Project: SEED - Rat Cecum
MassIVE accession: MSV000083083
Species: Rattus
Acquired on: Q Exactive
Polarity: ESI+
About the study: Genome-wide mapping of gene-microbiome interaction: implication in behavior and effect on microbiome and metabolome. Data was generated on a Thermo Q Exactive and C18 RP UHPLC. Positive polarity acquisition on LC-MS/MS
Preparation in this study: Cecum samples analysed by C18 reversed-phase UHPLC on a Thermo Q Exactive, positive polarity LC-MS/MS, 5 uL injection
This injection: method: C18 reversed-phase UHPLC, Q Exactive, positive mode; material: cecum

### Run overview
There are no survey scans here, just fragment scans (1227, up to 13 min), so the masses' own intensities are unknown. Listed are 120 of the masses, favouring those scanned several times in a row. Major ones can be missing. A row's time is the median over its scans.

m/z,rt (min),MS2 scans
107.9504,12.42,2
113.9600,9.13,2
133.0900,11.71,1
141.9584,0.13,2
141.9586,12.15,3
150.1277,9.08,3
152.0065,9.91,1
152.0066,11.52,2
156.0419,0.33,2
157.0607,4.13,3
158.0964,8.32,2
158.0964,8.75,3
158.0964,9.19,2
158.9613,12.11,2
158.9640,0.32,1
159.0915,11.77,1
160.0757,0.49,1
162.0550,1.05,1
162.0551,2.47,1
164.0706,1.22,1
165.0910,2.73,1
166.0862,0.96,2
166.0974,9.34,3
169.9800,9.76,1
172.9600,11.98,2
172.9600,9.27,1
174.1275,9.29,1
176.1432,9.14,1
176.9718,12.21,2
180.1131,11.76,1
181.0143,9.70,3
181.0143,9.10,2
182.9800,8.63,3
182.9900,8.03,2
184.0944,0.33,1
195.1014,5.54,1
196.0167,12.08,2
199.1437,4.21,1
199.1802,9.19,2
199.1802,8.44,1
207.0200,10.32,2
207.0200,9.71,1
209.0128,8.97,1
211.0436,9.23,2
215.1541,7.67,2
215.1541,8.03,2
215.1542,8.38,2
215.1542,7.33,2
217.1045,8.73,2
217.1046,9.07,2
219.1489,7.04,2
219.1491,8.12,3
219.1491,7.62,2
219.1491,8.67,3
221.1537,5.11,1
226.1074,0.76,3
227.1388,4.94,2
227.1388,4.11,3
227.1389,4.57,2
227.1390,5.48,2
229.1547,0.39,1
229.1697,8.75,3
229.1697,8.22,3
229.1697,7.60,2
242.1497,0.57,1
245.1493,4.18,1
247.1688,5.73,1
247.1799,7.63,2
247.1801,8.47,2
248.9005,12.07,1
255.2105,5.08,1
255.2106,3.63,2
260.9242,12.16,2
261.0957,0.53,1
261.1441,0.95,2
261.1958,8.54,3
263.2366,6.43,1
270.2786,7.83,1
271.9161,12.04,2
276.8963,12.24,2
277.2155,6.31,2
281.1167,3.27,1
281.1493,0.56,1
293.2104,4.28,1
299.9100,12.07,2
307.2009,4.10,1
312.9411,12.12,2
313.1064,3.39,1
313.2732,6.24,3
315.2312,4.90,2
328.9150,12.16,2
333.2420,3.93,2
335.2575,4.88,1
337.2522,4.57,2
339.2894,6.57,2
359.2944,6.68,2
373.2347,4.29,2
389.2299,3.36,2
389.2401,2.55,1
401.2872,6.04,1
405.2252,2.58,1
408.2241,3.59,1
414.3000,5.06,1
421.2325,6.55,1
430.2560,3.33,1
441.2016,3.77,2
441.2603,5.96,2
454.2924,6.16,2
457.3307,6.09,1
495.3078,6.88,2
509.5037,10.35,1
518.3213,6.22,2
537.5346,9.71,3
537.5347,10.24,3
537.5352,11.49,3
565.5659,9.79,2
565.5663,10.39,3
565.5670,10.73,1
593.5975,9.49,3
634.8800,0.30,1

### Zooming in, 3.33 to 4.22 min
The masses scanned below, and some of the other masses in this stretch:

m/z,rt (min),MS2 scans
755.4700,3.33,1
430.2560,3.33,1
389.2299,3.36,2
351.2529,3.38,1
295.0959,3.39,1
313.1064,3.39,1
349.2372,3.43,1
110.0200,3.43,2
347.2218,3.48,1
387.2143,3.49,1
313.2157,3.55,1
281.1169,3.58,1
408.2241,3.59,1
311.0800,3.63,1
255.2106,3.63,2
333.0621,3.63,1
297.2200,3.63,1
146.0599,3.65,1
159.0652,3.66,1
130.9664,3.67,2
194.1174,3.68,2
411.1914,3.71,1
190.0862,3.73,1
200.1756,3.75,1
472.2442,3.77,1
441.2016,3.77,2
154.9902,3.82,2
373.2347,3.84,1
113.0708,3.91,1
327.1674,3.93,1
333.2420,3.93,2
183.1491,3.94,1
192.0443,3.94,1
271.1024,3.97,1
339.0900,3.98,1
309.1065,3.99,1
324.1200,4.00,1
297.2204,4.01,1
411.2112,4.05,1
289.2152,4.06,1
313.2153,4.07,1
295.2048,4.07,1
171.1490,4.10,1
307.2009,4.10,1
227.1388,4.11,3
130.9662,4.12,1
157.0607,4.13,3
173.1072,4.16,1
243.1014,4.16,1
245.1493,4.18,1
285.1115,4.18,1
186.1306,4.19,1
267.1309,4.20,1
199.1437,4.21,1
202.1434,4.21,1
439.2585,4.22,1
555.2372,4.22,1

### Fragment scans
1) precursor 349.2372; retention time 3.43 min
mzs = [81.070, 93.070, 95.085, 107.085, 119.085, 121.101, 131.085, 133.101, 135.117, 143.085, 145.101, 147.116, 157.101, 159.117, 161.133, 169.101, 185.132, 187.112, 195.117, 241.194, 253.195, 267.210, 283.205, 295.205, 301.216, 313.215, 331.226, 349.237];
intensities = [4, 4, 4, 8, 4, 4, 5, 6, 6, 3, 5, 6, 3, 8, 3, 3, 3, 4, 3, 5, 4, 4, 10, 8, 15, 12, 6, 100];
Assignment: Tentatively Alfadolone, CC12CC(=O)C3C(CCC4CC(O)CCC43C)C1CCC2C(=O)CO (C21H32O4, [M+H]+). Class: Steroids and steroid derivatives.
Possible structures for C21H32O4 [M+H]+ (probability): Alfadolone, CC12CC(=O)C3C(CCC4CC(O)CCC43C)C1CCC2C(=O)CO: 0.61; CC(=O)C1(O)CCC2C3CCC4CC(O)CCC4(C)C3C(=O)CC21C: 0.07; CC12CCCCC1CCC1C2C2CC3(C(O)O2)C(C(=O)CO)CCC13: 0.05; CC12CCC(O)CC1CCC1C2C(=O)CC2(C)C1CCC(=O)C2(C)O: 0.04; other: 0.23
Peak assignments: 81.070 C6H9+; 93.070 C7H9+; 95.085 C7H11+; 107.085 C8H11+; 119.085 C9H11+; 121.101 C9H13+; 131.085 C10H11+; 133.101 C10H13+; 135.117 C10H15+; 143.085 C11H11+; 145.101 C11H13+; 147.116 C11H15+; 157.101 C12H13+ loss of C9H20O4; 159.117 C12H15+ loss of C9H18O4; 161.133 C12H17+ loss of C9H16O4; 169.101 C13H13+; 185.132 C14H17+ loss of C7H16O4; 187.112 C13H15O+ loss of C8H18O3; 253.195 C19H25+; 267.210 C20H27+; 283.205 C20H27O+; 295.205 C21H27O+ loss of 3 H2O; 301.216 C20H29O2+ loss of CH4O2; 313.215 C21H29O2+ loss of 2 H2O; 331.226 C21H31O3+ loss of H2O; 349.237 C21H33O4+ (precursor)

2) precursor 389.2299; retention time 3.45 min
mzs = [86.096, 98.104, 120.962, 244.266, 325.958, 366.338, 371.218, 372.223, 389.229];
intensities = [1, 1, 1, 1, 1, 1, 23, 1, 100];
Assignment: Tentatively Arbaprostil, CCCCCC(C)(O)C=CC1C(O)CC(=O)C1CC=CCCCC(=O)O (C21H34O5, [M+Na]+). Class: Fatty Acyls.
Possible structures for C21H34O5 [M+Na]+ (probability): Arbaprostil, CCCCCC(C)(O)C=CC1C(O)CC(=O)C1CC=CCCCC(=O)O: 0.68; Prostaglandin E2 methyl ester, CCCCCC(O)C=CC1C(O)CC(=O)C1CC=CCCCC(=O)OC: 0.04; other: 0.28
Peak assignments: 371.218 C21H32NaO4+ loss of H2O; 389.229 C21H34NaO5+ (precursor)

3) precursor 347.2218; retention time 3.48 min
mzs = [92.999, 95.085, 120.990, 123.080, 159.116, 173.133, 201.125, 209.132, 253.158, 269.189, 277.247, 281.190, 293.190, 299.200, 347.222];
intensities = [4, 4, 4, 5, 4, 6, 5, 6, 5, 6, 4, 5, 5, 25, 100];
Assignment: Ion formula probably C21H31O4+.
Peak assignments: 95.085 C7H11+; 123.080 C8H11O+; 159.116 C12H15+ loss of C9H16O4; 173.133 C13H17+ loss of C8H14O4; 253.158 C18H21O+; 269.189 C19H25O+ loss of C2H6O3; 281.190 C20H25O+; 293.190 C21H25O+ loss of 3 H2O; 299.200 C20H27O2+ loss of CH4O2; 347.222 C21H31O4+ (precursor)

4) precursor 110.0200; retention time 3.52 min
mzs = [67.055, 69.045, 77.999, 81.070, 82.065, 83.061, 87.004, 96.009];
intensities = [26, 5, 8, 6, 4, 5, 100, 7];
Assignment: Reads as inorganic or metal-containing ion. This scan alone may not settle the call.

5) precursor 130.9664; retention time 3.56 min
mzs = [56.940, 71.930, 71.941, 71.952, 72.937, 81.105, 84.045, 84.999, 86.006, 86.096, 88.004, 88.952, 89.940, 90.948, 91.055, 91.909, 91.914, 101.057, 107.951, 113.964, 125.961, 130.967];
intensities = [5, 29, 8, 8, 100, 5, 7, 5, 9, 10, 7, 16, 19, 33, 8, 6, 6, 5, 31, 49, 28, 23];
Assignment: Reads as inorganic or metal-containing ion.

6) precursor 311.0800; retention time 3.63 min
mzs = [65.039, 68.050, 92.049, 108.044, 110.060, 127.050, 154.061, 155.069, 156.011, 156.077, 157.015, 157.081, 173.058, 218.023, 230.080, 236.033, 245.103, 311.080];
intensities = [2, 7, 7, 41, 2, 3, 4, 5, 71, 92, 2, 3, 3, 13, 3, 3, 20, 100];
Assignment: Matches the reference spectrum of Sulfadimethoxine. Formula C12H14N4O4S, ion [M+H]+, structure COc1cc(NS(=O)(=O)c2ccc(N)cc2)nc(OC)n1. Ambiguous: Sulfadoxine (COc1ncnc(NS(=O)(=O)c2ccc(N)cc2)c1OC) fits too. Compound class: Benzenoids > Benzene and substituted derivatives.
Peak assignments: 65.039 C5H5+; 92.049 C6H6N+; 108.044 C6H6NO+; 110.060 C6H8NO+; 127.050 C5H7N2O2+ loss of C7H8N2O2S; 154.061 C6H8N3O2+ loss of C6H7NO2S; 156.011 C6H6NO2S+ loss of C6H9N3O2; 156.077 C6H10N3O2+ loss of C6H5NO2S; 218.023 C6H8N3O4S+ loss of C6H7N; 245.103 C12H13N4O2+ loss of H2O2S; 311.080 C12H15N4O4S+ (precursor)

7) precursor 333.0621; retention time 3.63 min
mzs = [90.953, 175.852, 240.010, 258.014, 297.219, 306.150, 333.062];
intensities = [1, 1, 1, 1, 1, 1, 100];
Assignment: Appears at about the same time as scan 6, and the two masses fit one molecule, C12H14N4O4S, as [M+H]+ there and [M+Na]+ here. So this ion is probably C12H14N4NaO4S+.

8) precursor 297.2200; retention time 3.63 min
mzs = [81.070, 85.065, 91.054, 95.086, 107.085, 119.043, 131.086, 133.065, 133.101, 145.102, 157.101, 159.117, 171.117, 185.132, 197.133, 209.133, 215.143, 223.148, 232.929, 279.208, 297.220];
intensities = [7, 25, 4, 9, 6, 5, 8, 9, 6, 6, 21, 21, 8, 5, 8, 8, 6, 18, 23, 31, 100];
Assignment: Composition C21H29O+; not identified further. Class: Steroids and steroid derivatives.
Possible structures (probability): CC(=O)C1CCC2C3=CC=C4C=CCCC4(C)C3CCC12C as [M+H]+: 0.34; 7-Dehydropregnenolone, CC(=O)C1CCC2C3=CC=C4CC(O)CCC4(C)C3CCC12C as [M+H-H2O]+: 0.18; other: 0.48
Peak assignments: 81.070 C6H9+; 85.065 C5H9O+; 91.054 C7H7+; 95.086 C7H11+; 107.085 C8H11+ loss of C13H18O; 131.086 C10H11+ loss of C11H18O; 133.065 C9H9O+ loss of C12H20; 133.101 C10H13+ loss of C11H16O; 145.102 C11H13+ loss of C10H16O; 157.101 C12H13+ loss of C9H16O; 159.117 C12H15+ loss of C9H14O; 171.117 C13H15+ loss of C8H14O; 185.132 C14H17+ loss of C7H12O; 197.133 C15H17+ loss of C6H12O; 209.133 C16H17+ loss of C5H12O; 215.143 C15H19O+ loss of C6H10; 223.148 C17H19+ loss of C4H10O; 297.220 C21H29O+ (precursor)

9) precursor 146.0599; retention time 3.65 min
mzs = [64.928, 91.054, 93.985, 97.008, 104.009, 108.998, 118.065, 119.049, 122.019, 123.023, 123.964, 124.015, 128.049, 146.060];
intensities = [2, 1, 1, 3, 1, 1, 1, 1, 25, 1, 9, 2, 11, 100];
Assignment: Composition C9H8NO+; not identified further.

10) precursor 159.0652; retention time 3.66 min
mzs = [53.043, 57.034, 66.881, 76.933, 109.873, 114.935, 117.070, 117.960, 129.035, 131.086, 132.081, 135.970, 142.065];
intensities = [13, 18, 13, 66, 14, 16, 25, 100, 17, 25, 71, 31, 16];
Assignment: Ion formula probably C7H11O4+. This scan alone may not settle the call. Some main peaks are unassigned, so the spectrum may be mixed.

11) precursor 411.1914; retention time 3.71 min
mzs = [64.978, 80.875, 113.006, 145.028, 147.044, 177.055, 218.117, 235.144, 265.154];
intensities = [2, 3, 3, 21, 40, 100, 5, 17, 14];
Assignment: Likely COc1cc(C=CC(=O)NCCCCNC(=O)C=Cc2ccc(O)cc2)ccc1O (C23H26N2O5, [M+H]+). Class: Cinnamic acids and derivatives.
Possible structures for C23H26N2O5 [M+H]+ (probability): COc1cc(C=CC(=O)NCCCCNC(=O)C=Cc2ccc(O)cc2)ccc1O: 0.72; Coumaroyl feruloylputrescine, COc1cc(C=CC(=O)N(CCCCN)C(=O)C=Cc2ccc(O)cc2)ccc1O: 0.04; other: 0.24
Peak assignments: 145.028 C9H5O2+; 147.044 C9H7O2+ coumaroyl acylium; 177.055 C10H9O3+ feruloyl acylium; 218.117 C13H16NO2+ (*CCCCNC(=O)C=Cc1ccc(O)cc1); 235.144 C13H19N2O2+ (*NCCCCNC(=O)C=Cc1ccc(O)cc1); 265.154 C14H21N2O3+ loss of C9H6O2

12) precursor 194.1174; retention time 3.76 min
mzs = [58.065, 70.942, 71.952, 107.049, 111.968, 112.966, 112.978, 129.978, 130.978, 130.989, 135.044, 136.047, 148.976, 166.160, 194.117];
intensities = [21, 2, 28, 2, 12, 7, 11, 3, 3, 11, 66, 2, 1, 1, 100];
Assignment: C11H16NO2+; most likely C11H16NO2 as [M]+. No structure assigned.
Possible structures for C11H16NO2 [M]+ (probability): (4-carboxyphenyl)methyl-trimethylazanium, C[N+](C)(C)Cc1ccc(C(=O)O)cc1: 0.48; (3-carboxyphenyl)methyl-trimethylazanium, C[N+](C)(C)Cc1cccc(C(=O)O)c1: 0.03; other: 0.49
Peak assignments: 58.065 C3H8N+ loss of C8H8O2; 135.044 C8H7O2+ loss of C3H9N; 194.117 C11H16NO2+ (precursor)

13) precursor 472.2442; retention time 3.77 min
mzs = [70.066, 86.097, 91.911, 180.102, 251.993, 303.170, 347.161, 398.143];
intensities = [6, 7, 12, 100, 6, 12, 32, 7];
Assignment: Tentative formulas, best first: C25H34N3O6+ 0.40. By mass alone: 86.097 C5H12N+, 70.066 C4H8N+.

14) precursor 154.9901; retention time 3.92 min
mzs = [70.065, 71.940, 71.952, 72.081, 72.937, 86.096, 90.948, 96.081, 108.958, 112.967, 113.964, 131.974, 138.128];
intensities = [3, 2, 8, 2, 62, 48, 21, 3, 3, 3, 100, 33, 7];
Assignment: Reads as inorganic or metal-containing ion.

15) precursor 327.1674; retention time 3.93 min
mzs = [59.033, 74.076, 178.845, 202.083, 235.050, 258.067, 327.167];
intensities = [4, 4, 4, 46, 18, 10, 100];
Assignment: C17H24N2NaO3+; most likely C17H24N2O3 as [M+Na]+. No structure assigned. This scan alone may not settle the call.
Peak assignments: 202.083 C10H13NNaO2+ loss of C7H11NO; 327.167 C17H24N2NaO3+ (precursor)

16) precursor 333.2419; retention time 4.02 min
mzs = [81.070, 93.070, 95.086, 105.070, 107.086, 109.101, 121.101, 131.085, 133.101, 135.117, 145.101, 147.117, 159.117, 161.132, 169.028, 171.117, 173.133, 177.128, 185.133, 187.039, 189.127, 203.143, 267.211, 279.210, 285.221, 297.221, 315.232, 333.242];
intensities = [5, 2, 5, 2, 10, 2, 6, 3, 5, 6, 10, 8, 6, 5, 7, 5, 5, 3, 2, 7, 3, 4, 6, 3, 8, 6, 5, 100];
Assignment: [M+H]+ of C21H32O3; a weak lead is Alfaxalone, CC(=O)C1CCC2C3CCC4CC(O)CCC4(C)C3C(=O)CC12C or something close to it. Class: Steroids and steroid derivatives.
Possible structures for C21H32O3 [M+H]+ (probability): Alfaxalone, CC(=O)C1CCC2C3CCC4CC(O)CCC4(C)C3C(=O)CC12C: 0.46; CC(=O)C1CCC2C3CCC4CC(O)CCC4(C)C3C3OC3C12C: 0.06; other: 0.48
Peak assignments: 81.070 C6H9+; 93.070 C7H9+; 95.086 C7H11+; 105.070 C8H9+; 107.086 C8H11+; 109.101 C8H13+; 121.101 C9H13+; 131.085 C10H11+; 133.101 C10H13+; 135.117 C10H15+ loss of C11H18O3; 145.101 C11H13+ loss of C10H20O3; 147.117 C11H15+ loss of C10H18O3; 159.117 C12H15+ loss of C9H18O3; 161.132 C12H17+ loss of C9H16O3; 171.117 C13H15+ loss of C8H18O3; 173.133 C13H17+ loss of C8H16O3; 177.128 C12H17O+ loss of C9H16O2; 185.133 C14H17+ loss of C7H16O3; 189.127 C13H17O+ loss of C8H16O2; 203.143 C14H19O+ loss of C7H14O2; 267.211 C20H27+; 279.210 C21H27+ loss of 3 H2O; 285.221 C20H29O+ loss of CH4O2; 297.221 C21H29O+ loss of 2 H2O; 315.232 C21H31O2+ loss of H2O; 333.242 C21H33O3+ (precursor)

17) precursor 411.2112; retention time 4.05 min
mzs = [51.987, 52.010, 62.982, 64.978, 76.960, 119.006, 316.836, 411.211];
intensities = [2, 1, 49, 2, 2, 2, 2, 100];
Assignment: Ion formula probably C24H31N2O2S+. This scan alone may not settle the call.

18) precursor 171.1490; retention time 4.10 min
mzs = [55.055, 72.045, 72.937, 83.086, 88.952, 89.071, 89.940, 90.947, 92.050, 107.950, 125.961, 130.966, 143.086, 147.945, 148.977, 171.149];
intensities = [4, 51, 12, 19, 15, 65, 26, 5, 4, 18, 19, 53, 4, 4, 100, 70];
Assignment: Ion formula probably C9H19N2O+. Some main peaks are unassigned, so the spectrum may be mixed.

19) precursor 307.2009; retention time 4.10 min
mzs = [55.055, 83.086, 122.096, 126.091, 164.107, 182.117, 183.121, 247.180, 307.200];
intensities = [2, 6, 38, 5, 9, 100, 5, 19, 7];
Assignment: Ion formula probably C17H27N2O3+.
Peak assignments: 83.086 C6H11+; 122.096 C8H12N+ loss of C9H15NO3; 126.091 C7H12NO+ loss of C10H15NO2; 164.107 C10H14NO+ loss of C7H13NO2; 182.117 C10H16NO2+ loss of C7H11NO; 247.180 C15H23N2O+ loss of C2H4O2; 307.200 C17H27N2O3+ (precursor)

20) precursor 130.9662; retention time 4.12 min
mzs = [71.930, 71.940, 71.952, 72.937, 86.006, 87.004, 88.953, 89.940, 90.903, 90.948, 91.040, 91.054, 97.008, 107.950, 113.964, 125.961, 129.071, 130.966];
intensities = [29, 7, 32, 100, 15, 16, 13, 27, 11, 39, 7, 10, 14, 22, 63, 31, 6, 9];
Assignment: Reads as inorganic or metal-containing ion.

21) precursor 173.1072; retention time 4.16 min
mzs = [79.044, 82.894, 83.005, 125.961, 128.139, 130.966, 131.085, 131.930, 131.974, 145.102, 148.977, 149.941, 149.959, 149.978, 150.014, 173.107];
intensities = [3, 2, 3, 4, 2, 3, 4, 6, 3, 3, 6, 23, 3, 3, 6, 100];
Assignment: Composition C11H13N2+; not identified further. This scan alone may not settle the call.

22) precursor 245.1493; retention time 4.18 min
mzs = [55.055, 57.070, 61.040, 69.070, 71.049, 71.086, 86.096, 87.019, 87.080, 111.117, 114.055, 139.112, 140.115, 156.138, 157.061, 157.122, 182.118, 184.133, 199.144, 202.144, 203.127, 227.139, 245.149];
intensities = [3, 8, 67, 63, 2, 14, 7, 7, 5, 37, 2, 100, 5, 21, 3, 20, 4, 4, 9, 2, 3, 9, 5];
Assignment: Tentatively 2-(carbamoylcarbamoyl)-2-ethyl-3-methylhexanoic acid, CCCC(C)C(CC)(C(=O)O)C(=O)NC(N)=O (C11H20N2O4, [M+H]+). Class: Carboxylic acids and derivatives.
Possible structures for C11H20N2O4 [M+H]+ (probability): 2-(carbamoylcarbamoyl)-2-ethyl-3-methylhexanoic acid, CCCC(C)C(CC)(C(=O)O)C(=O)NC(N)=O: 0.67; other: 0.33
Peak assignments: 57.070 C4H9+ loss of C7H12N2O4; 69.070 C5H9+ loss of C6H12N2O4; 71.086 C5H11+ loss of C6H10N2O4; 86.096 C5H12N+ loss of C6H9NO4; 87.019 C2H3N2O2+ loss of C9H18O2; 87.080 C5H11O+ loss of C6H10N2O3; 111.117 C8H15+ loss of C3H6N2O4; 139.112 C9H15O+ loss of C2H6N2O3; 156.138 C9H18NO+ loss of C2H3NO3; 157.122 C9H17O2+ loss of C2H4N2O2; 199.144 C10H19N2O2+ loss of CH2O2; 227.139 C11H19N2O3+ loss of H2O; 245.149 C11H21N2O4+ (precursor)

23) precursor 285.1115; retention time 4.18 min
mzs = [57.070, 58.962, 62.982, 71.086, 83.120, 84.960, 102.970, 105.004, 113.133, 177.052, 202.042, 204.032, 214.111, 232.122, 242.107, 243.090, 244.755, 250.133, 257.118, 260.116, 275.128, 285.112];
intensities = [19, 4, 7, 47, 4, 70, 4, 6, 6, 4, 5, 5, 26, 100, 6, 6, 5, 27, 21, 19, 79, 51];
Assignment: Reads as calcium adduct ion (CaC11H21N2O4+).

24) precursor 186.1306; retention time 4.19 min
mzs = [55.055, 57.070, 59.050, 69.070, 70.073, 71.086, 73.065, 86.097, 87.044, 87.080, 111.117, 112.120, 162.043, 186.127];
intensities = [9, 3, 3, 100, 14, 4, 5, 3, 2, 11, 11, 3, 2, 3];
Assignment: Tentative formulas, best first: C10H20NS+ 0.64. The first would be C10H19NS as [M+H]+. If C10H20NS+: fragment formulas: 111.117 C8H15+, 71.086 C5H11+, 69.070 C5H9+, 55.055 C4H7+.

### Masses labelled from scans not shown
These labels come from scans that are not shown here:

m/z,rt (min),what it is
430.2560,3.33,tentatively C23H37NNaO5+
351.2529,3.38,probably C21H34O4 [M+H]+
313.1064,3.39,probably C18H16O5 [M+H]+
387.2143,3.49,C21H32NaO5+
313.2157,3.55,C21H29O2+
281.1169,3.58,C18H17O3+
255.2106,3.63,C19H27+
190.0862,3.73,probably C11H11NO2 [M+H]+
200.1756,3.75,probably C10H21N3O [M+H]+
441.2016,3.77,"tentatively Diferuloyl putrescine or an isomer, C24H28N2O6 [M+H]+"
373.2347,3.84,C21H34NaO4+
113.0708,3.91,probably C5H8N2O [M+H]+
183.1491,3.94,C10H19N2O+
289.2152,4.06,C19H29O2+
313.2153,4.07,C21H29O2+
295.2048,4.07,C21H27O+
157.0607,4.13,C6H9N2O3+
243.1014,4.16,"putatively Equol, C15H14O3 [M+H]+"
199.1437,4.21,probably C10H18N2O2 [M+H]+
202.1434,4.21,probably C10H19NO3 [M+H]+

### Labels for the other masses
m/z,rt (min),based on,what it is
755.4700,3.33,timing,probably [2M+Na]+ of the molecule that gives 389.2299 (tentatively Arbaprostil)
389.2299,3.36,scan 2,"tentatively Arbaprostil, C21H34O5 [M+Na]+"
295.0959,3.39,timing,probably [M+H-H2O]+ of the molecule that gives 313.1064 (C18H16O5)
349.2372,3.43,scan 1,"tentatively Alfadolone, C21H32O4 [M+H]+"
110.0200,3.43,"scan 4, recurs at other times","probably an inorganic or metal-containing ion (perhaps background, or a peak's tail)"
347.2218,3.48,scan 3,tentatively C21H31O4+
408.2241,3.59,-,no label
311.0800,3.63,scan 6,"putatively Sulfadimethoxine or an isomer, C12H14N4O4S [M+H]+, often an added standard"
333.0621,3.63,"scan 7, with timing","probably [M+Na]+ of the molecule that gives 311.0800 (putatively Sulfadimethoxine or an isomer), often an added standard"
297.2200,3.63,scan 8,C21H29O+
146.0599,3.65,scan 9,probably C9H8NO+
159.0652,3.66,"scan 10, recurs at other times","tentatively C7H11O4+ (the spectrum may be mixed) (perhaps background, or a peak's tail)"
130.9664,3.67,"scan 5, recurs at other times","probably an inorganic or metal-containing ion (perhaps background, or a peak's tail)"
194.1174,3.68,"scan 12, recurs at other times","probably C11H16NO2 [M]+ (perhaps background, or a peak's tail)"
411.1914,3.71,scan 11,"likely COc1cc(C=CC(=O)NCCCCNC(=O)C=Cc2ccc(O)cc2)ccc1O, C23H26N2O5 [M+H]+"
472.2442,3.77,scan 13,no label
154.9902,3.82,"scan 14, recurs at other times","probably an inorganic or metal-containing ion (perhaps background, or a peak's tail)"
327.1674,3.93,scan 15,probably C17H24N2O3 [M+Na]+
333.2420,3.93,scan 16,"tentatively Alfaxalone or an isomer, C21H32O3 [M+H]+"
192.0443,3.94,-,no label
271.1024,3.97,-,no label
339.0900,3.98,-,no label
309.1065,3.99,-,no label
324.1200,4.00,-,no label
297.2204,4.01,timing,probably [M+H-2H2O]+ of the molecule that gives 333.2420 (tentatively Alfaxalone or an isomer)
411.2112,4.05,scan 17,tentatively C24H31N2O2S+
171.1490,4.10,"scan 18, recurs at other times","tentatively C9H19N2O+ (the spectrum may be mixed) (perhaps background, or a peak's tail)"
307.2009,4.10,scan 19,tentatively C17H27N2O3+
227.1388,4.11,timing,probably [M+H-H2O]+ of the molecule that gives 245.1493 (C11H20N2O4)
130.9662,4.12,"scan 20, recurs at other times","probably an inorganic or metal-containing ion (perhaps background, or a peak's tail)"
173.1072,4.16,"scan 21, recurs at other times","probably C11H13N2+ (perhaps background, or a peak's tail)"
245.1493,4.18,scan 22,"tentatively 2-(carbamoylcarbamoyl)-2-ethyl-3-methylhexanoic acid, C11H20N2O4 [M+H]+"
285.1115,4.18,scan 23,probably a calcium adduct ion
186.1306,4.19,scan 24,no label
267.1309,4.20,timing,probably [M+Na]+ of the molecule that gives 245.1493 (C11H20N2O4)
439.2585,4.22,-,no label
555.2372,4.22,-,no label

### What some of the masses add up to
- At 3.36 min, 2 masses probably come from one molecule, tentatively Arbaprostil (C21H34O5): 389.2299 [M+Na]+ and 755.4700 [2M+Na]+.
- At 3.39 min, 2 masses probably come from one molecule, C18H16O5: 313.1064 [M+H]+ and 295.0959 [M+H-H2O]+.
- At 3.63 min, 2 masses probably come from one molecule, putatively Sulfadimethoxine or an isomer (C12H14N4O4S), often an added standard: 311.0800 [M+H]+ and 333.0621 [M+Na]+.
- At 3.93 min, 2 masses probably come from one molecule, tentatively Alfaxalone or an isomer (C21H32O3): 333.2420 [M+H]+ and 297.2204 [M+H-2H2O]+.
- At 4.18 min, 3 masses probably come from one molecule, tentatively 2-(carbamoylcarbamoyl)-2-ethyl-3-methylhexanoic acid (C11H20N2O4): 245.1493 [M+H]+, 267.1309 [M+Na]+ and 227.1388 [M+H-H2O]+.